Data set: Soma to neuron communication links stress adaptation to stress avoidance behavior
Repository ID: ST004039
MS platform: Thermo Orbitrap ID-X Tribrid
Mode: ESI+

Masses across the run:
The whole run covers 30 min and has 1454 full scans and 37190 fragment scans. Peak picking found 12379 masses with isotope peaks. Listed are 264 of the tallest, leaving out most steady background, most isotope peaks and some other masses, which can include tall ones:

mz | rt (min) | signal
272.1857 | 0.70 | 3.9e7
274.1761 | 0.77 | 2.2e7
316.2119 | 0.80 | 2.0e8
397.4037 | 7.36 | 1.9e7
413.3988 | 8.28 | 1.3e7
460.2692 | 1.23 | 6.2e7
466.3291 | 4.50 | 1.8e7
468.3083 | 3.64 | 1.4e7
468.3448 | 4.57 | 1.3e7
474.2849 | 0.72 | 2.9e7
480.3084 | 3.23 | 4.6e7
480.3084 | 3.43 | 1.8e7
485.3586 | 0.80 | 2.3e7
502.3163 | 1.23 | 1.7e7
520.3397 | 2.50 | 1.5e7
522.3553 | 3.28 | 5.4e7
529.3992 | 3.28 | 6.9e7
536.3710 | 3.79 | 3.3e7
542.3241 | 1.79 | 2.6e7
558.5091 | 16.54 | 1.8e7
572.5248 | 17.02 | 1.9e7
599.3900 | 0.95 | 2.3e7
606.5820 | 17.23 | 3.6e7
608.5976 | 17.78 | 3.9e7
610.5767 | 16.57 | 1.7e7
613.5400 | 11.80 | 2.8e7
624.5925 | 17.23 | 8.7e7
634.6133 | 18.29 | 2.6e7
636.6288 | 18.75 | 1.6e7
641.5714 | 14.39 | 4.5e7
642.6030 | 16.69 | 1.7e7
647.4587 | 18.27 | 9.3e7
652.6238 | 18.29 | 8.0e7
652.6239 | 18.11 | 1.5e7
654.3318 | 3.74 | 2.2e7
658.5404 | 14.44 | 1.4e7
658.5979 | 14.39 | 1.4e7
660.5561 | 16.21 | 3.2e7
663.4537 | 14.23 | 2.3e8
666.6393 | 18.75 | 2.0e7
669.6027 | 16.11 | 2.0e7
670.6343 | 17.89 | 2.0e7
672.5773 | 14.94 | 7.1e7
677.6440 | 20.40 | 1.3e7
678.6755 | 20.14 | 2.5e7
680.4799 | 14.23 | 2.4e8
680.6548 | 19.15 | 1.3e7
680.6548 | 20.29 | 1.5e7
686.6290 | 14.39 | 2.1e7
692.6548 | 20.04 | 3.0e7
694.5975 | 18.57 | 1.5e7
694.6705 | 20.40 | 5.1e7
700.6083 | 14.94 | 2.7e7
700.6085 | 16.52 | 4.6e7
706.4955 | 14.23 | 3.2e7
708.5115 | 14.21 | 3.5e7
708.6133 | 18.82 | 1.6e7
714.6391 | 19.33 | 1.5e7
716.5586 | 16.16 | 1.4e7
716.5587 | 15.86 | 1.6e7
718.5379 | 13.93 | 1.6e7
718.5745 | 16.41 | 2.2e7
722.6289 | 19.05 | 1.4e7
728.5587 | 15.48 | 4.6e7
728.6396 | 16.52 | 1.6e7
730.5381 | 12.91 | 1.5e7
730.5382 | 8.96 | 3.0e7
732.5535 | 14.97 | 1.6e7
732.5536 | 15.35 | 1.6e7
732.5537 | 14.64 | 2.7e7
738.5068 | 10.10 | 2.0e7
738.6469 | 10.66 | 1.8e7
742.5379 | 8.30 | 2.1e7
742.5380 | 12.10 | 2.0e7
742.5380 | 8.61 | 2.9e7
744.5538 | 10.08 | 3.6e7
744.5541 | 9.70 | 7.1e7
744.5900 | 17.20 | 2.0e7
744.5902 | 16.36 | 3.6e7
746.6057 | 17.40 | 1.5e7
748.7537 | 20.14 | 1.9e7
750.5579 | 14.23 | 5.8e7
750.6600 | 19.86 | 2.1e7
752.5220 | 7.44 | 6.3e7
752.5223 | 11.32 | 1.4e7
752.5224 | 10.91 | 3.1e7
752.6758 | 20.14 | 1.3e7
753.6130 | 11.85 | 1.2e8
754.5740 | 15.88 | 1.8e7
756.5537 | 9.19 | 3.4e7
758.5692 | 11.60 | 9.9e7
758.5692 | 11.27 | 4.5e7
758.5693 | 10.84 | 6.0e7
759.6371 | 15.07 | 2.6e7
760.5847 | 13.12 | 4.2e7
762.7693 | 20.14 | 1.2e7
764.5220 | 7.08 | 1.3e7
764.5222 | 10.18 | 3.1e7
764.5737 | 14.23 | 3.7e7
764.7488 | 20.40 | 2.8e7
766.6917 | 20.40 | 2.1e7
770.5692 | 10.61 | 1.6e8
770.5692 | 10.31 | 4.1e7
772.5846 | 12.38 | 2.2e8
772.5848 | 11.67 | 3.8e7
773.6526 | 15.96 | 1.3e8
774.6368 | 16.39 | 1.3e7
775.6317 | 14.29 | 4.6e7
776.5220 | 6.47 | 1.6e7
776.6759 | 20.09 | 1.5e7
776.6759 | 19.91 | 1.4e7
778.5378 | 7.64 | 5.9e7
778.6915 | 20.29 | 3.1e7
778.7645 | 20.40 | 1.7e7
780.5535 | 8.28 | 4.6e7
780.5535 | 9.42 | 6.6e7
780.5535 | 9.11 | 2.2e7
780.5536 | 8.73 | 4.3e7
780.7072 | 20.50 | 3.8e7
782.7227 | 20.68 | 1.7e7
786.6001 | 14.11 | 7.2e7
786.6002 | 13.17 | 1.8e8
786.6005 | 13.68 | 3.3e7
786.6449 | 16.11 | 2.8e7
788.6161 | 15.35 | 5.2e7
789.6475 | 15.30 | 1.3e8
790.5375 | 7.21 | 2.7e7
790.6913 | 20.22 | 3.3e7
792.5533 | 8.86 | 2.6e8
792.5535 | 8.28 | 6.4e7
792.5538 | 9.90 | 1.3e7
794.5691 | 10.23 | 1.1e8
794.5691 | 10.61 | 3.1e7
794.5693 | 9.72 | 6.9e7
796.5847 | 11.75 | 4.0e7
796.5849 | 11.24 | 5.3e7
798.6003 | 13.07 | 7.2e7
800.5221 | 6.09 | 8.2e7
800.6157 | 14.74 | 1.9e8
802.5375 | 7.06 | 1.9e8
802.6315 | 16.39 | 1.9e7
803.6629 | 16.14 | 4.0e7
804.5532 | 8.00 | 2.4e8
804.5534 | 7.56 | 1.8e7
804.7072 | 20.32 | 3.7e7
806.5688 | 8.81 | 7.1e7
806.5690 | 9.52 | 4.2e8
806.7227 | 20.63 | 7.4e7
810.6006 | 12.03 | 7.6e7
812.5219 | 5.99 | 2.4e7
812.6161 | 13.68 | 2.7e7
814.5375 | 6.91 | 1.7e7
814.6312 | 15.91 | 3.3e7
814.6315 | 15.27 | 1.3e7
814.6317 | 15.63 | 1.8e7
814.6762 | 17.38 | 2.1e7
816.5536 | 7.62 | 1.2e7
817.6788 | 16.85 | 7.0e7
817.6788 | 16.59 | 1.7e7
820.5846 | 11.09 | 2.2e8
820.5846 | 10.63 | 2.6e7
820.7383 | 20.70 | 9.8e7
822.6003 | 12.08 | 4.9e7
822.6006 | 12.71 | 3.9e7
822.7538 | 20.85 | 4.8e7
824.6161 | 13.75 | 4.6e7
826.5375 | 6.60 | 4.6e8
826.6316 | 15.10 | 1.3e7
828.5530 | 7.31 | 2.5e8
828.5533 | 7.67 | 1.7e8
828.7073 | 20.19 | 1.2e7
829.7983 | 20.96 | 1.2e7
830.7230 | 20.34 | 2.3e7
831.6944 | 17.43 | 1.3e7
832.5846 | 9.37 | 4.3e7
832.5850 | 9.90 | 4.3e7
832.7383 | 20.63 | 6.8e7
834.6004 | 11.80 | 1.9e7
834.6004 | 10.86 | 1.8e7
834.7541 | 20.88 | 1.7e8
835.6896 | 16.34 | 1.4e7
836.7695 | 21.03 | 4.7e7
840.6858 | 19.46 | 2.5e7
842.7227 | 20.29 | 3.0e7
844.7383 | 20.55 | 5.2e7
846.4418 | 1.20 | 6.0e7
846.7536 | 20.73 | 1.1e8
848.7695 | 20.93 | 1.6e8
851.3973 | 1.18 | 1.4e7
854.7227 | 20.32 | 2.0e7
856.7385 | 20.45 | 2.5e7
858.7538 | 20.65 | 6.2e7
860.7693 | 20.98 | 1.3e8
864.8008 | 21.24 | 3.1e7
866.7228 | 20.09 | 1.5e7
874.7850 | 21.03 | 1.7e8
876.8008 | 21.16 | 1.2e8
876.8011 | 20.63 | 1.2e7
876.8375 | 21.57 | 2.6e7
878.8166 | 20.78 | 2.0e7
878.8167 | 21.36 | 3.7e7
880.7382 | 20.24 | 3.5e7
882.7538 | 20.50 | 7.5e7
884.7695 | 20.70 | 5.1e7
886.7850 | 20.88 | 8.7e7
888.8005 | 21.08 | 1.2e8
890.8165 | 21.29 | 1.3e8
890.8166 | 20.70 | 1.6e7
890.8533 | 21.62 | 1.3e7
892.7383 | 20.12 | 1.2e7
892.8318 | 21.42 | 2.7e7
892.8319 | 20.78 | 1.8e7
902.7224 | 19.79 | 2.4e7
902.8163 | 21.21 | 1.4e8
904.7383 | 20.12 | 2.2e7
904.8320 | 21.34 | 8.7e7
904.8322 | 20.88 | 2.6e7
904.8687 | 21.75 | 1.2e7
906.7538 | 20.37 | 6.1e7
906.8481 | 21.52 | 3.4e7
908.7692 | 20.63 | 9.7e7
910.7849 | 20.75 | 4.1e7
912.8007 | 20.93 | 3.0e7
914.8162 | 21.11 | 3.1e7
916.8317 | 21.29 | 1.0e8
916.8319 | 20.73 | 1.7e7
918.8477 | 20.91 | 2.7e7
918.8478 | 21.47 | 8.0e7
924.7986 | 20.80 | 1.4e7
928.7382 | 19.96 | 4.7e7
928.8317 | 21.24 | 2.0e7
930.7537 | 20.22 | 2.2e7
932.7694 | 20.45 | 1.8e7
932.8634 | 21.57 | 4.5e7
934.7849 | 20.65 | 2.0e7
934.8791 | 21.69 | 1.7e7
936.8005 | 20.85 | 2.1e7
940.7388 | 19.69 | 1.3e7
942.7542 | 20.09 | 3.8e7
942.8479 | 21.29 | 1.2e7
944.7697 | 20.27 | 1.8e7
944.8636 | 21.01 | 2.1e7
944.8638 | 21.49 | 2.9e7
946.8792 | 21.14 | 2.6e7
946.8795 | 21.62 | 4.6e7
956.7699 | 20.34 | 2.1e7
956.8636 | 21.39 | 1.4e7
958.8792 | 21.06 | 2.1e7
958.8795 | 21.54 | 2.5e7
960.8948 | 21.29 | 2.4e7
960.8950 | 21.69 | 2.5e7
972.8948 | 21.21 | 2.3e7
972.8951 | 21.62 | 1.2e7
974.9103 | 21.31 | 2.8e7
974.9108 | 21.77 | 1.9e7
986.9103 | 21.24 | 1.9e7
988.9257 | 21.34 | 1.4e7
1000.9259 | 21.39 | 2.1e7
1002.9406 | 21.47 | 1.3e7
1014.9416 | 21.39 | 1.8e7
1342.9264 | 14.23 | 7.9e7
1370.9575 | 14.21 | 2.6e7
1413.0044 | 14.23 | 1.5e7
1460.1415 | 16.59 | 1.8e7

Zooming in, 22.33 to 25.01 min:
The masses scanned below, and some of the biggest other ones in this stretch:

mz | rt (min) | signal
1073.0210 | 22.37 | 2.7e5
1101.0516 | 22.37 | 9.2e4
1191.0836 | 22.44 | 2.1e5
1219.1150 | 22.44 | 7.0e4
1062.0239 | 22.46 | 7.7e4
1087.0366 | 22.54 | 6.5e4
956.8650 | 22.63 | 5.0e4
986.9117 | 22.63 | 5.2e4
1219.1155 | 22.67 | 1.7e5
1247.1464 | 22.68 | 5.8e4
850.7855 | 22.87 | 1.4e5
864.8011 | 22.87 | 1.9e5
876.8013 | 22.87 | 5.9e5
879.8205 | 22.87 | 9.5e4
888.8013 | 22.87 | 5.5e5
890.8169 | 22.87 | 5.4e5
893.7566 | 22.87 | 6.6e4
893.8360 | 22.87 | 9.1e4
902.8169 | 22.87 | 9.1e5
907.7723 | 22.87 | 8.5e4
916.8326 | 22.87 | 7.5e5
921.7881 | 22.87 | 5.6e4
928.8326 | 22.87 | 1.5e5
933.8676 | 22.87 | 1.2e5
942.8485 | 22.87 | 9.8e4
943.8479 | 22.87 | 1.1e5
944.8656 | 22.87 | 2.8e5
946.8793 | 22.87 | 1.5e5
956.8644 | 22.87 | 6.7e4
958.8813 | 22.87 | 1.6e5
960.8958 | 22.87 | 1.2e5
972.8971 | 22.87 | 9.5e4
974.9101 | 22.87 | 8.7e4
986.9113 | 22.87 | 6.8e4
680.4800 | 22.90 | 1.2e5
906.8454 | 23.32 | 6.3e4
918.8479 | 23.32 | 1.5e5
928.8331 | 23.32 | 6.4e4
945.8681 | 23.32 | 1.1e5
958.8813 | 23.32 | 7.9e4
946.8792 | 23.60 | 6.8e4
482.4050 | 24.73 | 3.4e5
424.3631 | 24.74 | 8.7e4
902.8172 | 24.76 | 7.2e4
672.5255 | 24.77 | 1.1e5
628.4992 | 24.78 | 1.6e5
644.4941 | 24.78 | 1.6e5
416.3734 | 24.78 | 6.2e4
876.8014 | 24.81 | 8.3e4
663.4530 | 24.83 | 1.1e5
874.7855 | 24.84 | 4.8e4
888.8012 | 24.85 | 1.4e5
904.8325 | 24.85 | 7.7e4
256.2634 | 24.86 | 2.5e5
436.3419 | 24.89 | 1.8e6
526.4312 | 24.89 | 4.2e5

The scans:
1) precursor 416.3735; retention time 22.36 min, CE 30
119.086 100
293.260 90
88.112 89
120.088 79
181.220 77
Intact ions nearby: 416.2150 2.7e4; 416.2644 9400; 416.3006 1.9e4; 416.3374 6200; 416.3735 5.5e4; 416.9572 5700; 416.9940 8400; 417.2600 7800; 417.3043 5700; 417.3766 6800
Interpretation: Best ion formula, uncertain: C24H50NO4+. Some main peaks are unassigned, so the spectrum may be mixed. The spectrum may be mixed.

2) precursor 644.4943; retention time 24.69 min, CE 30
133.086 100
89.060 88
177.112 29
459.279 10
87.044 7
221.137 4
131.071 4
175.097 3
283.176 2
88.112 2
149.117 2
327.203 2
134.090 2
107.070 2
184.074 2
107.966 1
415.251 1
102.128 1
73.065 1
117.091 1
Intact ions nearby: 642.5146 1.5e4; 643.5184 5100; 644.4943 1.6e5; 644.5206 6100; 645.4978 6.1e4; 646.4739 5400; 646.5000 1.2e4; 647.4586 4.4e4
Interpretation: Ion C32H70NO11+, likely [M+NH4]+ of C32H66O11; structure open. Class: Organooxygen compounds.
Peak formulas, by exact mass: m/z 87.044 C4H7O2+; m/z 89.060 C4H9O2+; m/z 133.086 C6H13O3+; m/z 177.112 C8H17O4+; m/z 221.137 C10H21O5+; m/z 459.279 C20H43O11+
Chance of each structure for C32H66O11 [M+NH4]+: 0.37 CCCCCCCCCCCCOCCOCCOCCOCCOCCOCCOCCOCCOCCOCCO; 0.06 CC(C)CC(C)CC(CC(C)C)OCCOCCOCCOCCOCCOCCOCCOCCOCCOCCO; 0.04 CCCCCCCCCCC(C)OCCOCCOCCOCCOCCOCCOCCOCCOCCOCCO (in silico); 0.53 not listed

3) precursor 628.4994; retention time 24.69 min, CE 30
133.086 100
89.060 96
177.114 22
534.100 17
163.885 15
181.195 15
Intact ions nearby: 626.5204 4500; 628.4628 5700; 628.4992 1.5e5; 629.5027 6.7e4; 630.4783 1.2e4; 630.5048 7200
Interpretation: The ion is C32H70NO10+. Class: Organooxygen compounds.
Peak formulas, by exact mass: m/z 89.060 C4H9O2+; m/z 133.086 C6H13O3+; m/z 177.114 C11H15NO+•; m/z 181.195 C13H25+

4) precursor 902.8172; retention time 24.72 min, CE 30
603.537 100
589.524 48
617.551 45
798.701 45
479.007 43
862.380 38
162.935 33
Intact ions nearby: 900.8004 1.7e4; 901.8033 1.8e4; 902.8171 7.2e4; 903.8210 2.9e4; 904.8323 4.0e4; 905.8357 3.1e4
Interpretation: triacylglycerol; TG 54:3; C57H104O6; [M+NH4]+.

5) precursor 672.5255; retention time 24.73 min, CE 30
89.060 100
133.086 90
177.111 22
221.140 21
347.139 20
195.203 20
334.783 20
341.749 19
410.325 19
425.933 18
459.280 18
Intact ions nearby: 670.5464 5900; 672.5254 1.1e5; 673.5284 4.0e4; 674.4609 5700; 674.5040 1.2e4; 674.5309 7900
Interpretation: The ion is C34H74NO11+.
Peak formulas, by exact mass: m/z 89.060 C4H9O2+; m/z 133.086 C6H13O3+; m/z 177.111 C8H17O4+; m/z 221.140 C13H19NO2+•; m/z 459.280 C20H43O11+

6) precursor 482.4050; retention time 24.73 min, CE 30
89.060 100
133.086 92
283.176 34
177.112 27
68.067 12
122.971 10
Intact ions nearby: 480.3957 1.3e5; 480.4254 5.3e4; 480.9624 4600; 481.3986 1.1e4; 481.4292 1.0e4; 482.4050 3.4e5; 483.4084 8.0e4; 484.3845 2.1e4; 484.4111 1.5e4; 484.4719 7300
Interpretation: Ion C25H56NO7+, likely [M+NH4]+ of C25H52O7; structure open. Class: Organooxygen compounds.
Chance of each structure for C25H52O7 [M+NH4]+: 0.28 CCCCCCCCCCCCCOCCOCCOCCOCCOCCOCCO; 0.06 CCCCCCCCCCCC(C)OCCOCCOCCOCCOCCOCCO (in silico); 0.66 not listed

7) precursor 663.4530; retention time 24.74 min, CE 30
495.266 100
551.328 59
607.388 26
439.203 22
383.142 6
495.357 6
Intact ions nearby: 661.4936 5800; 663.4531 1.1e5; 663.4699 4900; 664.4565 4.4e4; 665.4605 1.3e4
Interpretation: Neutral formula C42H63O4P ([M+H]+); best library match Tris(2,4-di-tert-butylphenyl)phosphate, SMILES CC(C)(C)c1ccc(OP(=O)(Oc2ccc(C(C)(C)C)cc2C(C)(C)C)Oc2ccc(C(C)(C)C)cc2C(C)(C)C)c(C(C)(C)C)c1. Belongs to Organic acids and derivatives > Organic phosphoric acids and derivatives.
Peak formulas, by exact mass: m/z 439.203 C26H32O4P+; m/z 495.266 C30H40O4P+; m/z 551.328 C34H48O4P+

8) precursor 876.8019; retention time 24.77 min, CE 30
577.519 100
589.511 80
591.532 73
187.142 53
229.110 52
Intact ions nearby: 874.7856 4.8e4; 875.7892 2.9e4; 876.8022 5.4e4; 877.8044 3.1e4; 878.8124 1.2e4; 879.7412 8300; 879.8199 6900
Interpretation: The ion is C55H106NO6+. Class: Glycerolipids.
Peak formulas, by exact mass: m/z 229.110 C14H15NO2+•; m/z 577.519 C37H69O4+; m/z 591.532 C38H71O4+

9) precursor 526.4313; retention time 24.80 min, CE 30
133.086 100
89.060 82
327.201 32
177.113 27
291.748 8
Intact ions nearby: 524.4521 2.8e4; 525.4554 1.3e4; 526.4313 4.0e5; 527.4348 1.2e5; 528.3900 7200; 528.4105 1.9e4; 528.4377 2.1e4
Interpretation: Ion C27H60NO8+, likely [M+NH4]+ of C27H56O8; structure open. Class: Organooxygen compounds.
Peak formulas, by exact mass: m/z 327.201 C14H31O8+
Chance of each structure for C27H56O8 [M+NH4]+: 0.19 CCCCCCCCCCCCCOCCOCCOCCOCCOCCOCCOCCO; 0.10 CCCCCCCCCCCC(C)OCCOCCOCCOCCOCCOCCOCCO (in silico); 0.71 not listed

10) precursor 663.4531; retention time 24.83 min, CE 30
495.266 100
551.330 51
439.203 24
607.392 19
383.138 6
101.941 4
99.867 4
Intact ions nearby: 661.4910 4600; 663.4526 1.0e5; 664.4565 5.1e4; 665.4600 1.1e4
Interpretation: Neutral formula C42H63O4P ([M+H]+); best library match Tris(2,4-di-tert-butylphenyl)phosphate, SMILES CC(C)(C)c1ccc(OP(=O)(Oc2ccc(C(C)(C)C)cc2C(C)(C)C)Oc2ccc(C(C)(C)C)cc2C(C)(C)C)c(C(C)(C)C)c1. Compound class: Organic acids and derivatives / Organic phosphoric acids and derivatives.
Peak formulas, by exact mass: m/z 439.203 C26H32O4P+; m/z 495.266 C30H40O4P+

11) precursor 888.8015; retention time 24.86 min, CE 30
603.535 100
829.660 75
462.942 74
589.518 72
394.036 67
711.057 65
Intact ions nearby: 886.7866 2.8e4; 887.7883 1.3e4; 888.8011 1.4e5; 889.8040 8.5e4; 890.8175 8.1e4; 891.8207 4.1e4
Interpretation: [M+NH4]+ of TG 53:3, C56H102O6 (rule-based lipid annotation).
Peak formulas, by exact mass: m/z 589.518 C38H69O4+; m/z 603.535 C39H71O4+

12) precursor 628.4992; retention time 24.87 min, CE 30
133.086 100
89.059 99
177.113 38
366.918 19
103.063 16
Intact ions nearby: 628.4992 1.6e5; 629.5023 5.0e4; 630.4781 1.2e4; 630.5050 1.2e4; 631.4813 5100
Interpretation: Ion C32H70NO10+, likely [M+NH4]+ of C32H66O10; structure open.
Peak formulas, by exact mass: m/z 89.059 C4H9O2+; m/z 133.086 C6H13O3+; m/z 177.113 C8H17O4+
Chance of each structure for C32H66O10 [M+NH4]+: 0.26 CCCCCCCCCCCCCCOCCOCCOCCOCCOCCOCCOCCOCCOCCO; 0.05 CCCCCCCCOCCOCCOCCOCCOCCOCCOCCOCCOCCOCCCCCC; 0.04 CCCCCCCOCCOCCOCCOCCOCCOCCOCCOCCOCCOCCCCCCC; 0.65 not listed

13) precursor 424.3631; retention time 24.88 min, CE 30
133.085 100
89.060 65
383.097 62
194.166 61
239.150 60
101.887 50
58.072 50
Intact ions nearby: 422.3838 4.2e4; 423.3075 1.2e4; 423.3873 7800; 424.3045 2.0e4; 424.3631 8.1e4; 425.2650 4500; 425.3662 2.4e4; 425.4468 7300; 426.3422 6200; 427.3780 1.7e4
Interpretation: [M+NH4]+ of C22H46O6; probably Laureth-5, CCCCCCCCCCCCOCCOCCOCCOCCOCCO or a near isomer.

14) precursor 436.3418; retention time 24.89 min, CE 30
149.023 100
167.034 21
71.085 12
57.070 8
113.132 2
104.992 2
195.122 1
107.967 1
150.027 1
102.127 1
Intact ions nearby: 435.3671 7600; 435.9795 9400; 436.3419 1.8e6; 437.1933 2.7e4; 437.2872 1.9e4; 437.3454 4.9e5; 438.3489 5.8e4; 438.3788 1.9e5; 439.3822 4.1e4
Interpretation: Ion C26H46NO4+, likely [M+NH4]+ of C26H42O4; structure open. Class: Benzene and substituted derivatives.
Peak formulas, by exact mass: m/z 57.070 C4H9+; m/z 71.085 C5H11+; m/z 149.023 C8H5O3+; m/z 167.034 C8H7O4+
Chance of each structure for C26H42O4 [M+NH4]+: 0.11 Dinonyl phthalate, CCCCCCCCCOC(=O)c1ccccc1C(=O)OCCCCCCCCC; 0.05 Octyl decyl phthalate, CCCCCCCCCCOC(=O)c1ccccc1C(=O)OCCCCCCCC; 0.04 1-O-heptyl 2-O-undecyl benzene-1,2-dicarboxylate, CCCCCCCCCCCOC(=O)c1ccccc1C(=O)OCCCCCCC; 0.03 bis(2-ethylheptyl) benzene-1,2-dicarboxylate, CCCCCC(CC)COC(=O)c1ccccc1C(=O)OCC(CC)CCCCC; 0.77 not listed

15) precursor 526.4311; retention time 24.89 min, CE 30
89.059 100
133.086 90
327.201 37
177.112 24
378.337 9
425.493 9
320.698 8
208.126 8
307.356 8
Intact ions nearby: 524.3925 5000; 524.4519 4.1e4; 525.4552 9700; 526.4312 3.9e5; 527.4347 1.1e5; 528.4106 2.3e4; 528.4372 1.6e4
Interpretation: Ion C27H60NO8+, likely [M+NH4]+ of C27H56O8; structure open.
Peak formulas, by exact mass: m/z 327.201 C14H31O8+; m/z 378.337 C24H44NO2+
Chance of each structure for C27H56O8 [M+NH4]+: 0.19 CCCCCCCCCCCCCOCCOCCOCCOCCOCCOCCOCCO; 0.10 CCCCCCCCCCCC(C)OCCOCCOCCOCCOCCOCCOCCO (in silico); 0.71 not listed

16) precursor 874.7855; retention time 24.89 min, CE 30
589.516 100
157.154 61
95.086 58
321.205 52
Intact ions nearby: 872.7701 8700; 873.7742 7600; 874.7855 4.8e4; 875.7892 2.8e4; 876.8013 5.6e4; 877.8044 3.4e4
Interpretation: The ion is C55H104NO6+.
Peak formulas, by exact mass: m/z 95.086 C7H11+; m/z 321.205 C19H29O4+; m/z 589.516 C38H69O4+

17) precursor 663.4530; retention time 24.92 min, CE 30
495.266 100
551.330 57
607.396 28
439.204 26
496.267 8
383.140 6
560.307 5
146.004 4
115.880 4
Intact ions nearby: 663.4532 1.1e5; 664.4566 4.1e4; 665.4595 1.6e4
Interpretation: [M+H]+ of Tris(2,4-di-tert-butylphenyl)phosphate (C42H63O4P); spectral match. CC(C)(C)c1cc(C(C)(C)C)ccc1OP(=O)(Oc1ccc(C(C)(C)C)cc1C(C)(C)C)Oc1ccc(C(C)(C)C)cc1C(C)(C)C.
Peak formulas, by exact mass: m/z 383.140 C22H24O4P+; m/z 495.266 C30H40O4P+

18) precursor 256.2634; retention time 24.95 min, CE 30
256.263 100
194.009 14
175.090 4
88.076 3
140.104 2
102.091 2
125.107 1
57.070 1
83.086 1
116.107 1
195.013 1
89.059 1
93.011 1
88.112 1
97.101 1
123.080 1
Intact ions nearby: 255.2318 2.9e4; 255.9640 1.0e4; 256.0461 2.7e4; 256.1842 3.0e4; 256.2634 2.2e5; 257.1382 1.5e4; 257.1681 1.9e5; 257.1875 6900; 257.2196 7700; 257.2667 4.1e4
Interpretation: Best ion formula, uncertain: C16H34NO+.

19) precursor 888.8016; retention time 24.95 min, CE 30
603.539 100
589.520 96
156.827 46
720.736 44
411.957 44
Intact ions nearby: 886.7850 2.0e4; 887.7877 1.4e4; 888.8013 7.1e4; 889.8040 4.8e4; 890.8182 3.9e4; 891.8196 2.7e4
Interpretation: The ion is C56H106NO6+.

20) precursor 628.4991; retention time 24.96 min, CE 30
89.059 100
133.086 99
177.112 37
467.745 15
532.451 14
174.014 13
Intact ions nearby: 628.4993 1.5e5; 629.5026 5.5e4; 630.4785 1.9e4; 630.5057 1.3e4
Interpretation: [M+NH4]+ of C32H66O10; a weak lead is CCCCCCCCCCCCCCOCCOCCOCCOCCOCCOCCOCCOCCOCCO or something close to it. Class: Organooxygen compounds.
Peak formulas, by exact mass: m/z 89.059 C4H9O2+; m/z 133.086 C6H13O3+; m/z 177.112 C8H17O4+

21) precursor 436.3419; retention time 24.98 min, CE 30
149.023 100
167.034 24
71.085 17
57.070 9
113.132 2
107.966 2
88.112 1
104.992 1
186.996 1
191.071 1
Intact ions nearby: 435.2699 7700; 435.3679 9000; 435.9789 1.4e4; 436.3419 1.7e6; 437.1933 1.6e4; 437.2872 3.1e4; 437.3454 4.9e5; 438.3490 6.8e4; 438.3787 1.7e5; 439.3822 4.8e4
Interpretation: Ion C26H46NO4+, likely [M+NH4]+ of C26H42O4; structure open. Class: Benzene and substituted derivatives.
Peak formulas, by exact mass: m/z 57.070 C4H9+; m/z 71.085 C5H11+; m/z 149.023 C8H5O3+; m/z 167.034 C8H7O4+
Chance of each structure for C26H42O4 [M+NH4]+: 0.11 Dinonyl phthalate, CCCCCCCCCOC(=O)c1ccccc1C(=O)OCCCCCCCCC; 0.05 Octyl decyl phthalate, CCCCCCCCCCOC(=O)c1ccccc1C(=O)OCCCCCCCC; 0.04 1-O-heptyl 2-O-undecyl benzene-1,2-dicarboxylate, CCCCCCCCCCCOC(=O)c1ccccc1C(=O)OCCCCCCC; 0.03 bis(2-ethylheptyl) benzene-1,2-dicarboxylate, CCCCCC(CC)COC(=O)c1ccccc1C(=O)OCC(CC)CCCCC; 0.77 not listed

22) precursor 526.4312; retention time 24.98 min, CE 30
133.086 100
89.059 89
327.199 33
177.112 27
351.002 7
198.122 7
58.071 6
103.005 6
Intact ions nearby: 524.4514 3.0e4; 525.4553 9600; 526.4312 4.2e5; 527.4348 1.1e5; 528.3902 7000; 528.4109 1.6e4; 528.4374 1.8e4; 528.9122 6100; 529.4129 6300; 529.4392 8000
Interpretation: Ion C27H60NO8+, likely [M+NH4]+ of C27H56O8; structure open. Class: Organooxygen compounds.
Chance of each structure for C27H56O8 [M+NH4]+: 0.19 CCCCCCCCCCCCCOCCOCCOCCOCCOCCOCCOCCO; 0.10 CCCCCCCCCCCC(C)OCCOCCOCCOCCOCCOCCOCCO (in silico); 0.71 not listed

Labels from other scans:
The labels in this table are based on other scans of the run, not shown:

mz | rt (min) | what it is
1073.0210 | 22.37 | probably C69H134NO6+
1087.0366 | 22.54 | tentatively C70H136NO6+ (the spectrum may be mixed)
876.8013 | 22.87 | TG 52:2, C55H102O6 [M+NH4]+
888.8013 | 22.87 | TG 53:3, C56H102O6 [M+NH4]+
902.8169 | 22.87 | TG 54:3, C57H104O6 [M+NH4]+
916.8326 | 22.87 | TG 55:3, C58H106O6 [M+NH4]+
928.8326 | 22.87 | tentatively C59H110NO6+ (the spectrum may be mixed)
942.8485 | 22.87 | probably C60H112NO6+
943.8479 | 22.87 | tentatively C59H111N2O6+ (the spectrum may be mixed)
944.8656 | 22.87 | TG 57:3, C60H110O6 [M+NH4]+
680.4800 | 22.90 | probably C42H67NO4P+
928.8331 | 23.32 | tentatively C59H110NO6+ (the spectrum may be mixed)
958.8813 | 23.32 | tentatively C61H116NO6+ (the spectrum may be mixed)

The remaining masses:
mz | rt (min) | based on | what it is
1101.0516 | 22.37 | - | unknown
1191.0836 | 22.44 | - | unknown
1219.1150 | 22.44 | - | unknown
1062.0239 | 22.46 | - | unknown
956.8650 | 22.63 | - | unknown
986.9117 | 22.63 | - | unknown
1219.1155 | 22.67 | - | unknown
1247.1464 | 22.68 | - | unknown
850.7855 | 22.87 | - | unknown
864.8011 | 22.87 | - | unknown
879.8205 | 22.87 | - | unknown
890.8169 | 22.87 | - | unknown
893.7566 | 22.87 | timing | probably [M+Na]+ of the molecule that gives 888.8013 (TG 53:3)
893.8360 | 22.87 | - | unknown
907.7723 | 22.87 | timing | probably [M+Na]+ of the molecule that gives 902.8169 (TG 54:3)
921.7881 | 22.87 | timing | probably [M+Na]+ of the molecule that gives 916.8326 (TG 55:3)
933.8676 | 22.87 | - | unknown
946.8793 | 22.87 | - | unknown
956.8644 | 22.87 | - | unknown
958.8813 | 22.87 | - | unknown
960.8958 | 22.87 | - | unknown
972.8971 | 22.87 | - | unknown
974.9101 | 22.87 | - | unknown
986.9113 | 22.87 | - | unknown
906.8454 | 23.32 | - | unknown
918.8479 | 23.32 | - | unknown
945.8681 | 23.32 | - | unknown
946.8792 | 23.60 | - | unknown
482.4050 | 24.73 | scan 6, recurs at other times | probably C25H52O7 [M+NH4]+ (perhaps background, or a peak's tail)
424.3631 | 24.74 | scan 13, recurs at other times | likely Laureth-5 or an isomer, C22H46O6 [M+NH4]+, usually a lab contaminant (perhaps background, or a peak's tail)
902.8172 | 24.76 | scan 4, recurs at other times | TG 54:3, C57H104O6 [M+NH4]+ (perhaps background, or a peak's tail)
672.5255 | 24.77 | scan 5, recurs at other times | C34H74NO11+ (perhaps background, or a peak's tail)
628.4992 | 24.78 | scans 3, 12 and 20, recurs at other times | tentatively CCCCCCCCCCCCCCOCCOCCOCCOCCOCCOCCOCCOCCOCCO or an isomer, C32H66O10 [M+NH4]+, usually a lab contaminant (perhaps background, or a peak's tail)
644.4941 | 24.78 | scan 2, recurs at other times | probably C32H66O11 [M+NH4]+ (perhaps background, or a peak's tail)
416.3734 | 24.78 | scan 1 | tentatively C24H50NO4+ (the spectrum may be mixed)
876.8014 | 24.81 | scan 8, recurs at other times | C55H106NO6+ (perhaps background, or a peak's tail)
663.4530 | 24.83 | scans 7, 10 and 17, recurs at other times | putatively Tris(2,4-di-tert-butylphenyl)phosphate, C42H63O4P [M+H]+, usually a lab contaminant (perhaps background, or a peak's tail)
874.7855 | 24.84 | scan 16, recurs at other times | C55H104NO6+ (perhaps background, or a peak's tail)
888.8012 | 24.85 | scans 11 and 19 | TG 53:3, C56H102O6 [M+NH4]+
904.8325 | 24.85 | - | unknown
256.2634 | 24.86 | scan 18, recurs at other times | tentatively C16H34NO+ (perhaps background, or a peak's tail)
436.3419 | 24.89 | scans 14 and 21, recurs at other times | probably C26H42O4 [M+NH4]+ (perhaps background, or a peak's tail)
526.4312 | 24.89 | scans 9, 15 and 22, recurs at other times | probably C27H56O8 [M+NH4]+ (perhaps background, or a peak's tail)

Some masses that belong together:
- At 22.87 min, 2 masses probably come from one molecule, TG 54:3 (C57H104O6): 902.8169 [M+NH4]+ and 907.7723 [M+Na]+.
- At 22.87 min, 2 masses probably come from one molecule, TG 55:3 (C58H106O6): 916.8326 [M+NH4]+ and 921.7881 [M+Na]+.
- At 22.87 min, 2 masses probably come from one molecule, TG 53:3 (C56H102O6): 888.8013 [M+NH4]+ and 893.7566 [M+Na]+.